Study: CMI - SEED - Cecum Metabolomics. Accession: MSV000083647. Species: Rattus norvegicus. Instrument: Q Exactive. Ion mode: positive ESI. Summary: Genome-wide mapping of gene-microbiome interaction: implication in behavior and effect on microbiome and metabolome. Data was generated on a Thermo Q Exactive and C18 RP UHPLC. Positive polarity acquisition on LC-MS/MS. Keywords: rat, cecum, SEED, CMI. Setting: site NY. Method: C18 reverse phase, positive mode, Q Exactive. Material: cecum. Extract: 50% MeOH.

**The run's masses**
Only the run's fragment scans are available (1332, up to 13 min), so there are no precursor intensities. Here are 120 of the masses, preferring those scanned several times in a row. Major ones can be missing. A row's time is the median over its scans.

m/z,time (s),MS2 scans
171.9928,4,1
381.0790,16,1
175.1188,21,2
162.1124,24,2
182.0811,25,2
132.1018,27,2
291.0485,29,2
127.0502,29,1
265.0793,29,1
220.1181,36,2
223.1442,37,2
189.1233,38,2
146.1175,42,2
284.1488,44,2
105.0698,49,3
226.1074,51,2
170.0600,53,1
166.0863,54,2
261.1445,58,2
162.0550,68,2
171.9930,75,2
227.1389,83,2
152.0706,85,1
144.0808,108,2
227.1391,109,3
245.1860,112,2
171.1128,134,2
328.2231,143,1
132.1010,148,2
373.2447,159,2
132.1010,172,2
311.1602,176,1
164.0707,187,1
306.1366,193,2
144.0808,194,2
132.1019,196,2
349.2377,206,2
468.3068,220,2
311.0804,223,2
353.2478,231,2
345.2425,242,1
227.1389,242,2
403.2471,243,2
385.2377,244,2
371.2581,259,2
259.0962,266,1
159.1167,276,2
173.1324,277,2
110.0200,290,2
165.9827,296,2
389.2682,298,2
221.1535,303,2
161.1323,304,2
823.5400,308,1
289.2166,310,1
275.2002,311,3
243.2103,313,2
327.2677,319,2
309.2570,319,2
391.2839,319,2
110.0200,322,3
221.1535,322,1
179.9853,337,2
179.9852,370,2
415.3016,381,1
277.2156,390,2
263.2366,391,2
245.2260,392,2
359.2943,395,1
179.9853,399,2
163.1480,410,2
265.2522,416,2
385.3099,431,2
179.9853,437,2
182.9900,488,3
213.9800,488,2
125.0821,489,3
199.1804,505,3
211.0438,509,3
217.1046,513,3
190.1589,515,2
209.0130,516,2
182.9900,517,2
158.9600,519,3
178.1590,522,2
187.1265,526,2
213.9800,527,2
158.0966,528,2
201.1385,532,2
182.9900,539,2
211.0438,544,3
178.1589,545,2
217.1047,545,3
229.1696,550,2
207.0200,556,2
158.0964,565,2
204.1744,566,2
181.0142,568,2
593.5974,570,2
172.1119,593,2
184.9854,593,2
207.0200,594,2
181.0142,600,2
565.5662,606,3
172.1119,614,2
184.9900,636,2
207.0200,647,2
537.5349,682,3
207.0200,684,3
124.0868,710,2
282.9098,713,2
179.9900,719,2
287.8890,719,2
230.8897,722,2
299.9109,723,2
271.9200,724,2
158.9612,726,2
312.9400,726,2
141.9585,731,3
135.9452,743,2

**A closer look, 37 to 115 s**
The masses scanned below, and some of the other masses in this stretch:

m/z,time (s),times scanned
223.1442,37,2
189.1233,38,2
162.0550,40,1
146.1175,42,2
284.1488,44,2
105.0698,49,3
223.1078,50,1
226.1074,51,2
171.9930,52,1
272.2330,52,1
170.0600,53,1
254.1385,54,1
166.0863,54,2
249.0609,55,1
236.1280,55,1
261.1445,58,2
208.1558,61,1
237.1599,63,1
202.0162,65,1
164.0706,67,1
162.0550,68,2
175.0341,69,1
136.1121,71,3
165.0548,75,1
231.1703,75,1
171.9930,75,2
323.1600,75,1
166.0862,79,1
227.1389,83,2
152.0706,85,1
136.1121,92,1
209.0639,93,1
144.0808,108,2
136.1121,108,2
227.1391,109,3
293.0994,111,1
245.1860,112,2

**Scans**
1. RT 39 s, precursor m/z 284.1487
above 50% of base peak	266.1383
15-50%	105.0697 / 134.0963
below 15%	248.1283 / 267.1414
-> Ion C14H22NO5+, likely [M+H]+ of C14H21NO5; structure open. Estimated probability 0.99.
Possible structures for C14H21NO5 [M+H]+ (probability): 14% 3,4,5,6-tetrahydroxy-2-(2-phenylethylamino)hexanal, O=CC(NCCc1ccccc1)C(O)C(O)C(O)CO; 5% OCC1OC(O)(CNCCc2ccccc2)C(O)C1O (in silico); 5% OC1COC(O)(CNCCc2ccccc2)C(O)C1O (in silico); 3% OCC1(O)OC(CNCCc2ccccc2)C(O)C1O; 73% none of these
Assigned peaks: m/z 266.1383 C14H20NO4+; m/z 248.1283 C14H18NO3+; m/z 134.0963 C9H12N+; m/z 105.0697 C8H9+

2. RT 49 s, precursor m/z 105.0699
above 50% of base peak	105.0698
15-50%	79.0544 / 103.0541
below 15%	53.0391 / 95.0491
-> The ion is C8H9+. Possibly formed in the source. Estimated probability 1.00.
Assigned peaks: m/z 105.0698 C8H9+ precursor; m/z 79.0544 C6H7+; m/z 53.0391 C4H5+

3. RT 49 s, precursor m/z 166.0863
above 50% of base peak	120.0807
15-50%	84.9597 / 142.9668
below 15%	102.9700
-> The ion is C9H12NO2+. Estimated probability 0.99. Class: Carboxylic acids and derivatives. Possibly formed in the source.
Assigned peaks: m/z 120.0807 C8H10N+

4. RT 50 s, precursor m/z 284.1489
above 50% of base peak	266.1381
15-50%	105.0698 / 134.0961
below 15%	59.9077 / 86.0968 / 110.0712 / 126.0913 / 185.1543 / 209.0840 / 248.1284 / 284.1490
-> Ion C14H22NO5+, likely [M+H]+ of C14H21NO5; structure open. Estimated probability 0.96.
Possible structures for C14H21NO5 [M+H]+ (probability): 14% 3,4,5,6-tetrahydroxy-2-(2-phenylethylamino)hexanal, O=CC(NCCc1ccccc1)C(O)C(O)C(O)CO; 5% OCC1OC(O)(CNCCc2ccccc2)C(O)C1O (in silico); 5% OC1COC(O)(CNCCc2ccccc2)C(O)C1O (in silico); 3% OCC1(O)OC(CNCCc2ccccc2)C(O)C1O; 73% none of these
Assigned peaks: m/z 284.1490 C14H22NO5+ precursor; m/z 266.1381 C14H20NO4+; m/z 248.1284 C14H18NO3+; m/z 185.1543 C11H21O2+; m/z 134.0961 C9H12N+; m/z 126.0913 C7H12NO+; m/z 105.0698 C8H9+; m/z 86.0968 C5H12N+

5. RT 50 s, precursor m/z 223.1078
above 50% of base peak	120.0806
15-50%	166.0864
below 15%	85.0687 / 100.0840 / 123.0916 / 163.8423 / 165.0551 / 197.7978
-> Tentatively Glycyl-phenylalanine, NCC(=O)NC(Cc1ccccc1)C(=O)O or a related isomer (C11H14N2O3, [M+H]+). Estimated probability 0.55. Class: Carboxylic acids and derivatives.
Assigned peaks: m/z 166.0864 C9H12NO2+; m/z 165.0551 C9H9O3+; m/z 123.0916 C7H11N2+; m/z 120.0806 C8H10N+

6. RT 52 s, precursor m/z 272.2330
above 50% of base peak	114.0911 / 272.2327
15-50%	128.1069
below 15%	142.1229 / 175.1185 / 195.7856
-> Best ion formula, uncertain: C14H30N3O2+. Estimated probability 0.90.
Assigned peaks: m/z 272.2327 C14H30N3O2+ precursor; m/z 142.1229 C8H16NO+; m/z 128.1069 C7H14NO+; m/z 114.0911 C6H12NO+

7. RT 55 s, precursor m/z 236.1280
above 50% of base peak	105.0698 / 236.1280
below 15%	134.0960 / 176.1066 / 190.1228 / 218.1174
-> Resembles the [M+H]+ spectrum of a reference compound (CC(O)C(NCCc1ccccc1)C(=O)O, m/z 224.1281); the precursor differs by +C. So [M+H]+ of C13H17NO3. The link is tentative.
Assigned peaks: m/z 236.1280 C13H18NO3+ precursor; m/z 218.1174 C13H16NO2+; m/z 190.1228 C12H16NO+; m/z 176.1066 C11H14NO+; m/z 105.0698 C8H9+

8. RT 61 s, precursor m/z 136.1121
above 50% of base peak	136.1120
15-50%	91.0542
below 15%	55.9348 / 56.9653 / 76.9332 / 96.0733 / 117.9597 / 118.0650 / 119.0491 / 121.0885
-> The ion is C9H14N+. Estimated probability 1.00.
Assigned peaks: m/z 136.1120 C9H14N+ precursor; m/z 121.0885 C8H11N+•; m/z 91.0542 C7H7+

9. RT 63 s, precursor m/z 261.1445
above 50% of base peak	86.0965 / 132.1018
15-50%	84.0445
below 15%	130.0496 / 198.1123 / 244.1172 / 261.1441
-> gamma-Glutamylleucine, C11H20N2O5, [M+H]+, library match (level 2). SMILES CC(C)CC(N=C(O)CCC(N)C(=O)O)C(=O)O A positional isomer or stereoisomer could give the same spectrum.
Assigned peaks: m/z 261.1441 C11H21N2O5+ precursor; m/z 244.1172 C11H18NO5+; m/z 198.1123 C10H16NO3+; m/z 132.1018 C6H14NO2+; m/z 130.0496 C5H8NO3+; m/z 86.0965 C5H12N+; m/z 84.0445 C4H6NO+

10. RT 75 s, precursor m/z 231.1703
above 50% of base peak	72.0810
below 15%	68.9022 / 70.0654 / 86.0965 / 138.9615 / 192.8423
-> Ion C11H23N2O3+, likely [M+H]+ of C11H22N2O3; structure open. Estimated probability 0.95. Class: Carboxylic acids and derivatives.
Assigned peaks: m/z 86.0965 C5H12N+; m/z 72.0810 C4H10N+; m/z 70.0654 C4H8N+

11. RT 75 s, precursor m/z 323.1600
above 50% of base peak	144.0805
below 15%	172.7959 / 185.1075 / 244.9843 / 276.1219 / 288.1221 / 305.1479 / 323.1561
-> Ion C16H23N2O5+, likely [M+H]+ of C16H22N2O5; structure open. Estimated probability 0.96.
Possible structures for C16H22N2O5 [M+H]+ (probability): 7% OCC1OC(O)C(NCCc2c[nH]c3ccccc23)C(O)C1O (in silico); 6% NCCc1cn(C2OC(CO)C(O)C(O)C2O)c2ccccc12; 3% OCC1OC(NCCc2c[nH]c3ccccc23)C(O)C(O)C1O (in silico); 84% none of these
Assigned peaks: m/z 288.1221 C16H18NO4+; m/z 276.1219 C15H18NO4+; m/z 185.1075 C12H13N2+; m/z 144.0805 C10H10N+

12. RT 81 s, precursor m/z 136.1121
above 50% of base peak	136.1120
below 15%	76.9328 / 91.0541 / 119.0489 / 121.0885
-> The ion is C9H14N+. Estimated probability 1.00.
Assigned peaks: m/z 136.1120 C9H14N+ precursor; m/z 121.0885 C8H11N+•; m/z 91.0541 C7H7+

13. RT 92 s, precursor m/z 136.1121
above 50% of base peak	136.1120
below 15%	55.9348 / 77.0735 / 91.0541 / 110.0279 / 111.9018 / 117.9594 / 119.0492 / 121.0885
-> The ion is C9H14N+. Estimated probability 1.00.
Assigned peaks: m/z 136.1120 C9H14N+ precursor; m/z 121.0885 C8H11N+•; m/z 91.0541 C7H7+

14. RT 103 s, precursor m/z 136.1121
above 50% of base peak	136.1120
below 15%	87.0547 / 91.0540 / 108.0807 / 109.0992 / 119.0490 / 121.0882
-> The ion is C9H14N+. Estimated probability 1.00.
Assigned peaks: m/z 136.1120 C9H14N+ precursor; m/z 121.0882 C8H11N+•; m/z 108.0807 C7H10N+; m/z 91.0540 C7H7+

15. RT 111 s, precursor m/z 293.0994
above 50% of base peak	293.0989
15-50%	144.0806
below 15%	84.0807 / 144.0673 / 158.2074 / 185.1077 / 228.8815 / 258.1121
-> Low-mass fragments fit 144.0806 C10H10N+, 84.0807 C5H10N+. Possible markers: 84.0807 (lysine or pipecolate immonium). No formula scored well. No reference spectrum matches.

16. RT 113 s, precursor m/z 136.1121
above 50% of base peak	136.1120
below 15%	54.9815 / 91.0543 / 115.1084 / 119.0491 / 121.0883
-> The ion is C9H14N+. Estimated probability 1.00.
Assigned peaks: m/z 136.1120 C9H14N+ precursor; m/z 121.0883 C8H11N+•; m/z 91.0543 C7H7+

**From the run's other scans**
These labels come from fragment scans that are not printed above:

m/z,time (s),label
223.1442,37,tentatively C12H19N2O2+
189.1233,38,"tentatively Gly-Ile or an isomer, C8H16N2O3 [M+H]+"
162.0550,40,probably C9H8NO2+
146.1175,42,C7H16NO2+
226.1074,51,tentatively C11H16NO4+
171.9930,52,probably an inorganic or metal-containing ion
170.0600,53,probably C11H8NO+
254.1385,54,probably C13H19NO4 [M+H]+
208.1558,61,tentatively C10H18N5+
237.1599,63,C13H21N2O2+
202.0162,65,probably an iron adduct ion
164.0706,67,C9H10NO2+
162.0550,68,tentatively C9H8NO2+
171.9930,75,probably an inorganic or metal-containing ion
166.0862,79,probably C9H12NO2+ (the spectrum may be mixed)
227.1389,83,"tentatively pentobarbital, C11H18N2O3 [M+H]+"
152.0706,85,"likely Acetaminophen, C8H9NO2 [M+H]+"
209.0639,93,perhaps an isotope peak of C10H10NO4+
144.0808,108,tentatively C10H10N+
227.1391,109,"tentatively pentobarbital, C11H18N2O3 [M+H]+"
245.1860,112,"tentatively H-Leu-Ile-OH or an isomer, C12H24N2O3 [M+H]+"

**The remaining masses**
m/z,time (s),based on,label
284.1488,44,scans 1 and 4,probably C14H21NO5 [M+H]+
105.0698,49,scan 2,C8H9+
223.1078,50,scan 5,"tentatively Glycyl-phenylalanine or an isomer, C11H14N2O3 [M+H]+"
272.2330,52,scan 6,tentatively C14H30N3O2+
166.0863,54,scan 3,C9H12NO2+
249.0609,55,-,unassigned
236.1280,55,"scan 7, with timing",probably [M+H-H2O]+ of the molecule that gives 254.1385 (C13H19NO4)
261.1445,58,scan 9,"putatively gamma-Glutamylleucine or an isomer, C11H20N2O5 [M+H]+"
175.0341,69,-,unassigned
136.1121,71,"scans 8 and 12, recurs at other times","C9H14N+ (perhaps background, or a peak's tail)"
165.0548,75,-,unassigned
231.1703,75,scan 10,probably C11H22N2O3 [M+H]+
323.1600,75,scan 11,probably C16H22N2O5 [M+H]+
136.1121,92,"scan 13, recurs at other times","C9H14N+ (perhaps background, or a peak's tail)"
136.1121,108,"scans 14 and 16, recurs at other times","C9H14N+ (perhaps background, or a peak's tail)"
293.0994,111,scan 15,unassigned

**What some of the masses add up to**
- At 54 s, 2 masses probably come from one molecule, C13H19NO4: 254.1385 [M+H]+ and 236.1280 [M+H-H2O]+.